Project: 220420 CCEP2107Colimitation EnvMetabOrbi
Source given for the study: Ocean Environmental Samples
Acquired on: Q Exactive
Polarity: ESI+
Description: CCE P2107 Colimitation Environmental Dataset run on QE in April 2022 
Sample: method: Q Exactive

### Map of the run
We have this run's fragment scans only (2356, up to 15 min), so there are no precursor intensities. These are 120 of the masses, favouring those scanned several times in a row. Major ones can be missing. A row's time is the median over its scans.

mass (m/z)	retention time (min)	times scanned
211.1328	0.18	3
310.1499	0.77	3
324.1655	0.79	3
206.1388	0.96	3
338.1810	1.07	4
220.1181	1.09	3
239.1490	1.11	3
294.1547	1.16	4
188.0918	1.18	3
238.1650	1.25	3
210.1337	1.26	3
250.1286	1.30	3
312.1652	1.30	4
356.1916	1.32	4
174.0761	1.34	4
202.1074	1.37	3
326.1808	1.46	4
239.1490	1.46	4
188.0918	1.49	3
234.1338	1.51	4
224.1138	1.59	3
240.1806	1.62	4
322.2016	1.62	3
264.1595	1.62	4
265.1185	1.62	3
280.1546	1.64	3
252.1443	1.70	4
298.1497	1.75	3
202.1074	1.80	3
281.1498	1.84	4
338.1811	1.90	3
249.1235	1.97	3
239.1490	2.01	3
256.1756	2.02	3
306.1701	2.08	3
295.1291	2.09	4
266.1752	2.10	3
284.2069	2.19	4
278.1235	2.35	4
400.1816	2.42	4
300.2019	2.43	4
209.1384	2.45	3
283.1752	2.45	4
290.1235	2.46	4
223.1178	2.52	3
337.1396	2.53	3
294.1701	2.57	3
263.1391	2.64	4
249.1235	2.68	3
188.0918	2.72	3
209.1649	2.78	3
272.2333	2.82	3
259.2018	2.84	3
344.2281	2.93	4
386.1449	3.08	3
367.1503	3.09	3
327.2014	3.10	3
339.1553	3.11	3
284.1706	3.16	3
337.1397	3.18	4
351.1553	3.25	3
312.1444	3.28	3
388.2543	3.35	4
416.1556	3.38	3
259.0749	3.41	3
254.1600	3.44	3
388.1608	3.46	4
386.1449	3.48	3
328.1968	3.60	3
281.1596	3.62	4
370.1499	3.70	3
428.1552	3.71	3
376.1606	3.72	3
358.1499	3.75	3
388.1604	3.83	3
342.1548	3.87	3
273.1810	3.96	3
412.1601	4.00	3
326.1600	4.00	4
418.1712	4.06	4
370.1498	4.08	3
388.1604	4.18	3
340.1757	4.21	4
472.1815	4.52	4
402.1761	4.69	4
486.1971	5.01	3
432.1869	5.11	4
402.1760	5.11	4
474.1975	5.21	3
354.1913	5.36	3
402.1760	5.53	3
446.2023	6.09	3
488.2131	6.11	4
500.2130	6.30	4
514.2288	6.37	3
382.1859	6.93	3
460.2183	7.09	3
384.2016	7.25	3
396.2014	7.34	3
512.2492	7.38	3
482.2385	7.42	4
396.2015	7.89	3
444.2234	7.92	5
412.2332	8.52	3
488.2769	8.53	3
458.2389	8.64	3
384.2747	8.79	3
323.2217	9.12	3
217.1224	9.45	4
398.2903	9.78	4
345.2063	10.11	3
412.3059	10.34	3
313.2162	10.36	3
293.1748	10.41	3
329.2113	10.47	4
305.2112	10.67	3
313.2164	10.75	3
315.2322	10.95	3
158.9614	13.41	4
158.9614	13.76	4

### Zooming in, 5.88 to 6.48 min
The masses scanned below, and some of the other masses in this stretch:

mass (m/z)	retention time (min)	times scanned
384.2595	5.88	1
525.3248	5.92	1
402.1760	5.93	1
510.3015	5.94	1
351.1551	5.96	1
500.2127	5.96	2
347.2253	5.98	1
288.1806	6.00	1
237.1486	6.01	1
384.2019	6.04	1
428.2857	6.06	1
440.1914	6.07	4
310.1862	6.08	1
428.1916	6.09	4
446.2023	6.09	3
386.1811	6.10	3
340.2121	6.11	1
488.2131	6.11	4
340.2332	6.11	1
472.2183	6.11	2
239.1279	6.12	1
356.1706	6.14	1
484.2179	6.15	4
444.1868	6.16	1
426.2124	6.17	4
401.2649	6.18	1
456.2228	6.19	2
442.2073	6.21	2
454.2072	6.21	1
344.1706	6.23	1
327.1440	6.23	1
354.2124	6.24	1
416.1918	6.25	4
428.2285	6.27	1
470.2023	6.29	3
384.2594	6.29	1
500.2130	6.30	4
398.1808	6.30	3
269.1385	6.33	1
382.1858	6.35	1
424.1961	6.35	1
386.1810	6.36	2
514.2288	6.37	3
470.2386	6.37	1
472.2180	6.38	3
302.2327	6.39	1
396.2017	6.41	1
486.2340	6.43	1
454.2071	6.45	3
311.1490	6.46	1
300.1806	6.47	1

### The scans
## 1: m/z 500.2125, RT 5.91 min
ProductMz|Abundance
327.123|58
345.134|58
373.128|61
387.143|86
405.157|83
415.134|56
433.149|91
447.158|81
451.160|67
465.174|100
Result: C23H34NO11+; most likely C23H30O11 as [M+NH4]+. No structure assigned.

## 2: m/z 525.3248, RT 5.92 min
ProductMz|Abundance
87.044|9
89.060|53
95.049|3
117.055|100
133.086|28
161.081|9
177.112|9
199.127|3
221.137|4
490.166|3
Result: By mass alone: 161.081 C7H13O4+, 133.086 C6H13O3+, 117.055 C5H9O3+, 89.060 C4H9O2+, 87.044 C4H7O2+. Commonly read as 133.086 (polyethylene glycol unit), 89.060 (polyethylene glycol unit), though other structures fit. Formula: undetermined. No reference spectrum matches.

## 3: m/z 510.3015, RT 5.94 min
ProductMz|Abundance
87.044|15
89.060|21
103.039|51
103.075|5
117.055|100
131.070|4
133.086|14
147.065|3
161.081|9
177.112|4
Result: By mass alone: 161.081 C7H13O4+, 133.086 C6H13O3+, 117.055 C5H9O3+, 103.075 C5H11O2+, 103.039 C4H7O3+, 89.060 C4H9O2+, 87.044 C4H7O2+. Commonly read as 89.060 (polyethylene glycol unit), though other structures fit. Tentative formulas, best first: C24H49NO6PS+ 0.13. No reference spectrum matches.

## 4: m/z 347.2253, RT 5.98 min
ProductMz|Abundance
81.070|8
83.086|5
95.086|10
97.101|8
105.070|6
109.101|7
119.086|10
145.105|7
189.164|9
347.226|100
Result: By mass alone: 119.086 C9H11+, 109.101 C8H13+, 105.070 C8H9+, 97.101 C7H13+, 95.086 C7H11+, 83.086 C6H11+, 81.070 C6H9+. Tentative formulas, best first: C18H35O4S+ 0.46. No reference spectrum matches.

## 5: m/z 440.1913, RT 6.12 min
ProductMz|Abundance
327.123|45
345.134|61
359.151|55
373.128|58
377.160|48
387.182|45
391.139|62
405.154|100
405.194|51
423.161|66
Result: C21H30NO9+; most likely C21H26O9 as [M+NH4]+. No structure assigned. (p = 0.97).
Peak formulas, by exact mass: m/z 405.154 C21H25O8+ (loss of H2O + NH3) | m/z 391.139 C20H23O8+ | m/z 377.160 C20H25O7+ (loss of CH5NO2) | m/z 373.128 C20H21O7+ | m/z 345.134 C19H21O6+ | m/z 327.123 C19H19O5+

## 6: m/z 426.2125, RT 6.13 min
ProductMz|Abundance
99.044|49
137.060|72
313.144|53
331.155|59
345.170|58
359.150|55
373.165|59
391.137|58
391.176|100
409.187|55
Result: C21H32NO8+; most likely C21H28O8 as [M+NH4]+. No structure assigned. (p = 0.96).
Peak formulas, by exact mass: m/z 409.187 C21H29O8+ (loss of NH3) | m/z 391.176 C21H27O7+ (loss of H2O + NH3) | m/z 373.165 C21H25O6+ (loss of 2 H2O + NH3) | m/z 359.150 C20H23O6+ | m/z 345.170 C20H25O5+ | m/z 331.155 C19H23O5+ | m/z 313.144 C19H21O4+ | m/z 137.060 C8H9O2+ | m/z 99.044 C5H7O2+

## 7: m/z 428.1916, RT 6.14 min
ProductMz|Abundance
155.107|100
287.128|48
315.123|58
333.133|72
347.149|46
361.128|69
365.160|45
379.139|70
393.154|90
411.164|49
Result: C20H30NO9+; most likely C20H26O9 as [M+NH4]+. No structure assigned. (p = 0.95).
Peak formulas, by exact mass: m/z 393.154 C20H25O8+ (loss of H2O + NH3) | m/z 379.139 C19H23O8+ | m/z 365.160 C19H25O7+ (loss of CH5NO2) | m/z 361.128 C19H21O7+ | m/z 347.149 C19H23O6+ | m/z 333.133 C18H21O6+ | m/z 315.123 C18H19O5+ | m/z 287.128 C17H19O4+ | m/z 155.107 C9H15O2+

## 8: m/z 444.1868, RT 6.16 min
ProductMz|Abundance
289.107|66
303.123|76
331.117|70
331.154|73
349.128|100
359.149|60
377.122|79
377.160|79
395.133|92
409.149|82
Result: C20H30NO10+; most likely C20H26O10 as [M+NH4]+. No structure assigned. (p = 0.98).
Peak formulas, by exact mass: m/z 409.149 C20H25O9+ (loss of H2O + NH3) | m/z 395.133 C19H23O9+ | m/z 377.122 C19H21O8+ | m/z 349.128 C18H21O7+ | m/z 331.154 C19H23O5+ | m/z 331.117 C18H19O6+ | m/z 303.123 C17H19O5+

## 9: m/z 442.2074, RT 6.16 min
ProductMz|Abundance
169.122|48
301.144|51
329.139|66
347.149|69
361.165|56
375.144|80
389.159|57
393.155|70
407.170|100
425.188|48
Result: C21H32NO9+; most likely C21H28O9 as [M+NH4]+. No structure assigned. (p = 0.97).
Peak formulas, by exact mass: m/z 407.170 C21H27O8+ (loss of H2O + NH3) | m/z 393.155 C20H25O8+ | m/z 389.159 C21H25O7+ (loss of 2 H2O + NH3) | m/z 375.144 C20H23O7+ | m/z 361.165 C20H25O6+ | m/z 347.149 C19H23O6+ | m/z 329.139 C19H21O5+ | m/z 301.144 C18H21O4+ | m/z 169.122 C10H17O2+

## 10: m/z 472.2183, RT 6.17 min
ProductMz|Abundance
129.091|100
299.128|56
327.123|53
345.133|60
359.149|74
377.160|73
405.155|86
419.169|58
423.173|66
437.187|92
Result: C22H34NO10+; most likely C22H30O10 as [M+NH4]+. No structure assigned. (p = 0.97).
Peak formulas, by exact mass: m/z 419.169 C22H27O8+ (loss of 2 H2O + NH3) | m/z 405.155 C21H25O8+ | m/z 377.160 C20H25O7+ | m/z 359.149 C20H23O6+ | m/z 345.133 C19H21O6+ | m/z 327.123 C19H19O5+ | m/z 129.091 C7H13O2+

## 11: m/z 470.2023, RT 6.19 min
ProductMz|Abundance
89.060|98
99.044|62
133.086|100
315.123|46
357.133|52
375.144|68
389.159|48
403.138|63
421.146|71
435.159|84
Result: Composition C22H32NO10+; not identified further. (p = 1.00).
Peak formulas, by exact mass: m/z 403.138 C21H23O8+ | m/z 389.159 C21H25O7+ | m/z 375.144 C20H23O7+ | m/z 357.133 C20H21O6+ | m/z 133.086 C6H13O3+ | m/z 99.044 C5H7O2+ | m/z 89.060 C4H9O2+

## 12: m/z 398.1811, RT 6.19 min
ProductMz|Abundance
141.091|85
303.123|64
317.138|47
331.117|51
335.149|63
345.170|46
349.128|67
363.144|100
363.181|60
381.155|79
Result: C19H28NO8+; most likely C19H24O8 as [M+NH4]+. No structure assigned. (p = 0.98).
Peak formulas, by exact mass: m/z 381.155 C19H25O8+ (loss of NH3) | m/z 363.144 C19H23O7+ (loss of H2O + NH3) | m/z 349.128 C18H21O7+ | m/z 335.149 C18H23O6+ (loss of CH5NO2) | m/z 331.117 C18H19O6+ | m/z 317.138 C18H21O5+ | m/z 303.123 C17H19O5+ | m/z 141.091 C8H13O2+

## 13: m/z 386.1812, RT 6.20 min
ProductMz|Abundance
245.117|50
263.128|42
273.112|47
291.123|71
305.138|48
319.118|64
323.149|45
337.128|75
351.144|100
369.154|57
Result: C18H28NO8+; most likely C18H24O8 as [M+NH4]+. No structure assigned. (p = 0.99).
Peak formulas, by exact mass: m/z 369.154 C18H25O8+ (loss of NH3) | m/z 351.144 C18H23O7+ (loss of H2O + NH3) | m/z 337.128 C17H21O7+ | m/z 323.149 C17H23O6+ (loss of CH5NO2) | m/z 319.118 C17H19O6+ | m/z 305.138 C17H21O5+ | m/z 291.123 C16H19O5+ | m/z 273.112 C16H17O4+ | m/z 263.128 C15H19O4+ | m/z 245.117 C15H17O3+

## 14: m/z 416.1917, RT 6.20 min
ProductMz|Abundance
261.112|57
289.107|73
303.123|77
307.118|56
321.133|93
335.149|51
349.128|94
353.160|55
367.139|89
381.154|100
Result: C19H30NO9+; most likely C19H26O9 as [M+NH4]+. No structure assigned. (p = 0.99).
Peak formulas, by exact mass: m/z 381.154 C19H25O8+ (loss of H2O + NH3) | m/z 367.139 C18H23O8+ | m/z 353.160 C18H25O7+ (loss of CH5NO2) | m/z 349.128 C18H21O7+ | m/z 335.149 C18H23O6+ | m/z 321.133 C17H21O6+ | m/z 307.118 C16H19O6+ | m/z 303.123 C17H19O5+ | m/z 289.107 C16H17O5+

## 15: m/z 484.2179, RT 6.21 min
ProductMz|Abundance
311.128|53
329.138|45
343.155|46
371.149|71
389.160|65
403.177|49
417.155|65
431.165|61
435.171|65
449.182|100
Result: Composition C23H34NO10+; not identified further. (p = 0.99).
Peak formulas, by exact mass: m/z 449.182 C23H29O9+ (loss of H2O + NH3) | m/z 417.155 C22H25O8+ | m/z 389.160 C21H25O7+ | m/z 371.149 C21H23O6+ | m/z 343.155 C20H23O5+

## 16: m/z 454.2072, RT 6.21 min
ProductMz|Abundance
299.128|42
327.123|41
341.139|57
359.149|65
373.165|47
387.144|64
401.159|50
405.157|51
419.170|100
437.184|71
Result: C22H32NO9+; most likely C22H28O9 as [M+NH4]+. No structure assigned. (p = 0.98).
Peak formulas, by exact mass: m/z 419.170 C22H27O8+ (loss of H2O + NH3) | m/z 401.159 C22H25O7+ (loss of 2 H2O + NH3) | m/z 387.144 C21H23O7+ | m/z 373.165 C21H25O6+ | m/z 359.149 C20H23O6+ | m/z 341.139 C20H21O5+ | m/z 327.123 C19H19O5+

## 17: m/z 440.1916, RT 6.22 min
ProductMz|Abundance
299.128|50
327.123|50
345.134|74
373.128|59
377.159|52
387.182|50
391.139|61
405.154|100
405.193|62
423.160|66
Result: C21H30NO9+; most likely C21H26O9 as [M+NH4]+. No structure assigned. (p = 0.98).
Peak formulas, by exact mass: m/z 405.154 C21H25O8+ (loss of H2O + NH3) | m/z 391.139 C20H23O8+ | m/z 377.159 C20H25O7+ (loss of CH5NO2) | m/z 373.128 C20H21O7+ | m/z 345.134 C19H21O6+ | m/z 327.123 C19H19O5+ | m/z 299.128 C18H19O4+

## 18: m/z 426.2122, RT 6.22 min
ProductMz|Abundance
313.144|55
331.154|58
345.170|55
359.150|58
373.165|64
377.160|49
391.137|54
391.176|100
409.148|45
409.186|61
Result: C21H32NO8+; most likely C21H28O8 as [M+NH4]+. No structure assigned. (p = 0.97).
Peak formulas, by exact mass: m/z 409.186 C21H29O8+ (loss of NH3) | m/z 391.176 C21H27O7+ (loss of H2O + NH3) | m/z 377.160 C20H25O7+ | m/z 373.165 C21H25O6+ (loss of 2 H2O + NH3) | m/z 359.150 C20H23O6+ | m/z 345.170 C20H25O5+ | m/z 331.154 C19H23O5+ | m/z 313.144 C19H21O4+

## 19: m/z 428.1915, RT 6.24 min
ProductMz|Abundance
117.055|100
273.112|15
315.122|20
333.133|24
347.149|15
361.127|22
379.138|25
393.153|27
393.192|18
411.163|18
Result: C20H30NO9+; most likely C20H26O9 as [M+NH4]+. No structure assigned. (p = 0.96).
Peak formulas, by exact mass: m/z 347.149 C19H23O6+ | m/z 333.133 C18H21O6+ | m/z 315.122 C18H19O5+ | m/z 117.055 C5H9O3+

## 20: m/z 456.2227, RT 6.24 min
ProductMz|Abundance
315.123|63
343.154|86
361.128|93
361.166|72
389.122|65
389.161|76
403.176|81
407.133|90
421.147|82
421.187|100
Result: C22H34NO9+; most likely C22H30O9 as [M+NH4]+. No structure assigned. (p = 0.99).
Peak formulas, by exact mass: m/z 421.187 C22H29O8+ (loss of H2O + NH3) | m/z 403.176 C22H27O7+ (loss of 2 H2O + NH3) | m/z 389.161 C21H25O7+ | m/z 361.166 C20H25O6+ | m/z 361.128 C19H21O7+ | m/z 343.154 C20H23O5+

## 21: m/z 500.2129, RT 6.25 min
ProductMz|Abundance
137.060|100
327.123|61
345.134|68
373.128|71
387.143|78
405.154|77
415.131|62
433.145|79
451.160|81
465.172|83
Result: C23H34NO11+; most likely C23H30O11 as [M+NH4]+. No structure assigned. (p = 0.97).
Peak formulas, by exact mass: m/z 451.160 C22H27O10+ | m/z 405.154 C21H25O8+ | m/z 387.143 C21H23O7+ | m/z 373.128 C20H21O7+ | m/z 137.060 C8H9O2+

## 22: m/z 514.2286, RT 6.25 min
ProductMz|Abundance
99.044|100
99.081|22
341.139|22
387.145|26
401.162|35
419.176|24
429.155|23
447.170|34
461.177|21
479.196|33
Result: C24H36NO11+; most likely C24H32O11 as [M+NH4]+. No structure assigned. (p = 0.92).
Peak formulas, by exact mass: m/z 429.155 C23H25O8+ | m/z 387.145 C21H23O7+ | m/z 99.081 C6H11O+ | m/z 99.044 C5H7O2+

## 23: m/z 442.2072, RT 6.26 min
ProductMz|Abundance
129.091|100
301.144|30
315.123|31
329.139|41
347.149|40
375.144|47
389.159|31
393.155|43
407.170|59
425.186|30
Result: C21H32NO9+; most likely C21H28O9 as [M+NH4]+. No structure assigned. (p = 0.96).
Peak formulas, by exact mass: m/z 407.170 C21H27O8+ (loss of H2O + NH3) | m/z 393.155 C20H25O8+ | m/z 389.159 C21H25O7+ (loss of 2 H2O + NH3) | m/z 375.144 C20H23O7+ | m/z 347.149 C19H23O6+ | m/z 329.139 C19H21O5+ | m/z 315.123 C18H19O5+ | m/z 301.144 C18H21O4+ | m/z 129.091 C7H13O2+

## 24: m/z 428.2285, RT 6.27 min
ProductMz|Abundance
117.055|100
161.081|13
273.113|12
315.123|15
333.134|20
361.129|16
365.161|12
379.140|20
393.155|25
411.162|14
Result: C21H34NO8+; most likely C21H30O8 as [M+NH4]+. No structure assigned. (p = 0.93).
Peak formulas, by exact mass: m/z 365.161 C19H25O7+ | m/z 333.134 C18H21O6+ | m/z 315.123 C18H19O5+ | m/z 161.081 C7H13O4+ | m/z 117.055 C5H9O3+

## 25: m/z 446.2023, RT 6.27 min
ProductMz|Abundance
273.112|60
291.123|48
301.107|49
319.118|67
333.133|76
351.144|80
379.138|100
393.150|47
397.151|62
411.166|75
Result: C20H32NO10+; most likely C20H28O10 as [M+NH4]+. No structure assigned. (p = 0.99).
Peak formulas, by exact mass: m/z 411.166 C20H27O9+ (loss of H2O + NH3) | m/z 379.138 C19H23O8+ | m/z 351.144 C18H23O7+ | m/z 333.133 C18H21O6+ | m/z 319.118 C17H19O6+ | m/z 301.107 C17H17O5+

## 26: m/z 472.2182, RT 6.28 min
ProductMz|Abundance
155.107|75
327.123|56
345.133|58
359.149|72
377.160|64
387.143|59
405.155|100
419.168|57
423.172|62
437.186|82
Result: C22H34NO10+; most likely C22H30O10 as [M+NH4]+. No structure assigned. (p = 0.95).
Peak formulas, by exact mass: m/z 405.155 C21H25O8+ | m/z 387.143 C21H23O7+ | m/z 377.160 C20H25O7+ | m/z 359.149 C20H23O6+ | m/z 345.133 C19H21O6+ | m/z 327.123 C19H19O5+ | m/z 155.107 C9H15O2+

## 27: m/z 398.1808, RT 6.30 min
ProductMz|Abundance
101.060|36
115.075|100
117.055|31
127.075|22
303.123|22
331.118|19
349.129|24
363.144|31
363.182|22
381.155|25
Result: C19H28NO8+; most likely C19H24O8 as [M+NH4]+. No structure assigned. (p = 0.99).
Peak formulas, by exact mass: m/z 381.155 C19H25O8+ (loss of NH3) | m/z 363.144 C19H23O7+ (loss of H2O + NH3) | m/z 349.129 C18H21O7+ | m/z 331.118 C18H19O6+ | m/z 303.123 C17H19O5+ | m/z 127.075 C7H11O2+ | m/z 117.055 C5H9O3+ | m/z 115.075 C6H11O2+ | m/z 101.060 C5H9O2+

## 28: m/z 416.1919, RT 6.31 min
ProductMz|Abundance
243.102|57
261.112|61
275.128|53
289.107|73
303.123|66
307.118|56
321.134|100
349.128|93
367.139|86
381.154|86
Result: C19H30NO9+; most likely C19H26O9 as [M+NH4]+. No structure assigned. (p = 0.99).
Peak formulas, by exact mass: m/z 381.154 C19H25O8+ (loss of H2O + NH3) | m/z 367.139 C18H23O8+ | m/z 349.128 C18H21O7+ | m/z 321.134 C17H21O6+ | m/z 307.118 C16H19O6+ | m/z 303.123 C17H19O5+ | m/z 289.107 C16H17O5+ | m/z 275.128 C16H19O4+

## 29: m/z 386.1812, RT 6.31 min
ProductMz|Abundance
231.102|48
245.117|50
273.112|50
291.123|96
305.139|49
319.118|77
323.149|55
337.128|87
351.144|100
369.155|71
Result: C18H28NO8+; most likely C18H24O8 as [M+NH4]+. No structure assigned. (p = 0.99).
Peak formulas, by exact mass: m/z 369.155 C18H25O8+ (loss of NH3) | m/z 351.144 C18H23O7+ (loss of H2O + NH3) | m/z 337.128 C17H21O7+ | m/z 323.149 C17H23O6+ (loss of CH5NO2) | m/z 319.118 C17H19O6+ | m/z 305.139 C17H21O5+ | m/z 291.123 C16H19O5+ | m/z 273.112 C16H17O4+ | m/z 245.117 C15H17O3+

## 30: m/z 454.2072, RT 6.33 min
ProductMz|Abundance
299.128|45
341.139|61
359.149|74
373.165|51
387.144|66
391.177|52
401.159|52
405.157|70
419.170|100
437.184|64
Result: C22H32NO9+; most likely C22H28O9 as [M+NH4]+. No structure assigned. (p = 0.99).
Peak formulas, by exact mass: m/z 419.170 C22H27O8+ (loss of H2O + NH3) | m/z 401.159 C22H25O7+ (loss of 2 H2O + NH3) | m/z 387.144 C21H23O7+ | m/z 373.165 C21H25O6+ | m/z 359.149 C20H23O6+ | m/z 341.139 C20H21O5+

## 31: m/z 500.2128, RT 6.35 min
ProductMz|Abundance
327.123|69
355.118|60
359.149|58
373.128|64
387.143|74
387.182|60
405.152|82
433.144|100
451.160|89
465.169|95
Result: Composition C23H34NO11+; not identified further. This scan alone may not settle the call.

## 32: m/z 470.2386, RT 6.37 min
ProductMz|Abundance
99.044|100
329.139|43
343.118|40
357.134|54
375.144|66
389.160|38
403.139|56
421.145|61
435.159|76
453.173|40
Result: Composition C23H36NO9+; not identified further. Some main peaks are unassigned, so the spectrum may be mixed.

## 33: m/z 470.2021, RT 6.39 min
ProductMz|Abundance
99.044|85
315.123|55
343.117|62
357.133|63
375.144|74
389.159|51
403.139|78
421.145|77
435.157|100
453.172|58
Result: C22H32NO10+; most likely C22H28O10 as [M+NH4]+. No structure assigned. (p = 0.95).
Peak formulas, by exact mass: m/z 403.139 C21H23O8+ | m/z 389.159 C21H25O7+ | m/z 375.144 C20H23O7+ | m/z 357.133 C20H21O6+ | m/z 343.117 C19H19O6+ | m/z 99.044 C5H7O2+

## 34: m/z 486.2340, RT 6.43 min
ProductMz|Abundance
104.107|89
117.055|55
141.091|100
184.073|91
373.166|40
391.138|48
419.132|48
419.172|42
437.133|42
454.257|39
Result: By mass alone: 141.091 C8H13O2+, 117.055 C5H9O3+, 104.107 C5H14NO+. Commonly read as 104.107 (choline), though other structures fit. Formula: undetermined. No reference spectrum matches.

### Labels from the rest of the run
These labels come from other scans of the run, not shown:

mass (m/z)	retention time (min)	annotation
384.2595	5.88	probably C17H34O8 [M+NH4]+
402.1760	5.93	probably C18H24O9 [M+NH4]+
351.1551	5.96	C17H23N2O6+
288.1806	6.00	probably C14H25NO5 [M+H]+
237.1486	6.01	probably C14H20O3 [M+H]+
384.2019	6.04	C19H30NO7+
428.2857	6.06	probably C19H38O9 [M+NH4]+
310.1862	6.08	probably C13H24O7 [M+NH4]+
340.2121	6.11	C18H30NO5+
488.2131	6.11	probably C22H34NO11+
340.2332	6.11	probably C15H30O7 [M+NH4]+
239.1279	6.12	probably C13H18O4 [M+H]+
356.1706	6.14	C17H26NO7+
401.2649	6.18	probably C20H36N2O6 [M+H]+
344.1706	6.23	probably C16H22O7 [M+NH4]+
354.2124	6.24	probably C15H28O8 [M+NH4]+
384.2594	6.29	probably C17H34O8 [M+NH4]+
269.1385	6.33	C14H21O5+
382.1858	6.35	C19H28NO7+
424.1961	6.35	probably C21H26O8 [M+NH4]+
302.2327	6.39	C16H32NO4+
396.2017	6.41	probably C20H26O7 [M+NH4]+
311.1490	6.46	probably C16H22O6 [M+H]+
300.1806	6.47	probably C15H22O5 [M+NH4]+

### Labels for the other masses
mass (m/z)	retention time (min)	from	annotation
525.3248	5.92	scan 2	unassigned
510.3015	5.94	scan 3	unassigned
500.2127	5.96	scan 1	probably C23H30O11 [M+NH4]+
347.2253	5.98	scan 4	unassigned
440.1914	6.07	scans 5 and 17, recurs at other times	probably C21H26O9 [M+NH4]+ (perhaps background, or a peak's tail)
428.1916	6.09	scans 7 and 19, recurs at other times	probably C20H26O9 [M+NH4]+ (perhaps background, or a peak's tail)
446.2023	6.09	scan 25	probably C20H28O10 [M+NH4]+
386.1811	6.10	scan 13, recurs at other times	probably C18H24O8 [M+NH4]+ (perhaps background, or a peak's tail)
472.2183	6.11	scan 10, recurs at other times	probably C22H30O10 [M+NH4]+ (perhaps background, or a peak's tail)
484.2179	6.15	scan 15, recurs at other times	C23H34NO10+ (perhaps background, or a peak's tail)
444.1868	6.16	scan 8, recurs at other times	probably C20H26O10 [M+NH4]+ (perhaps background, or a peak's tail)
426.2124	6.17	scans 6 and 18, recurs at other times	probably C21H28O8 [M+NH4]+ (perhaps background, or a peak's tail)
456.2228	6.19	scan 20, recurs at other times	probably C22H30O9 [M+NH4]+ (perhaps background, or a peak's tail)
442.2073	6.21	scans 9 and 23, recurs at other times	probably C21H28O9 [M+NH4]+ (perhaps background, or a peak's tail)
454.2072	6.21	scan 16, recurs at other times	probably C22H28O9 [M+NH4]+ (perhaps background, or a peak's tail)
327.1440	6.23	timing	probably [M+H]+ of the molecule that gives 344.1706 (C16H22O7)
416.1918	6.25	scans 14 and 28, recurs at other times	probably C19H26O9 [M+NH4]+ (perhaps background, or a peak's tail)
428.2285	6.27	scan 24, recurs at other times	probably C21H30O8 [M+NH4]+ (perhaps background, or a peak's tail)
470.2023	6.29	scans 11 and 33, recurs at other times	probably C22H28O10 [M+NH4]+ (perhaps background, or a peak's tail)
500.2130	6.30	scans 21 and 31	probably C23H30O11 [M+NH4]+
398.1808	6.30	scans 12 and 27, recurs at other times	probably C19H24O8 [M+NH4]+ (perhaps background, or a peak's tail)
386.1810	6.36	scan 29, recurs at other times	probably C18H24O8 [M+NH4]+ (perhaps background, or a peak's tail)
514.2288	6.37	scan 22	probably C24H32O11 [M+NH4]+
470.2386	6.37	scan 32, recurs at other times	probably C23H36NO9+ (the spectrum may be mixed) (perhaps background, or a peak's tail)
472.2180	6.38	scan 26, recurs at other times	probably C22H30O10 [M+NH4]+ (perhaps background, or a peak's tail)
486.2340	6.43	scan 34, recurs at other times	unassigned (perhaps background, or a peak's tail)
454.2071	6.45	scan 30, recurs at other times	probably C22H28O9 [M+NH4]+ (perhaps background, or a peak's tail)

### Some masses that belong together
- At 6.23 min, 2 masses probably come from one molecule, C16H22O7: 344.1706 [M+NH4]+ and 327.1440 [M+H]+.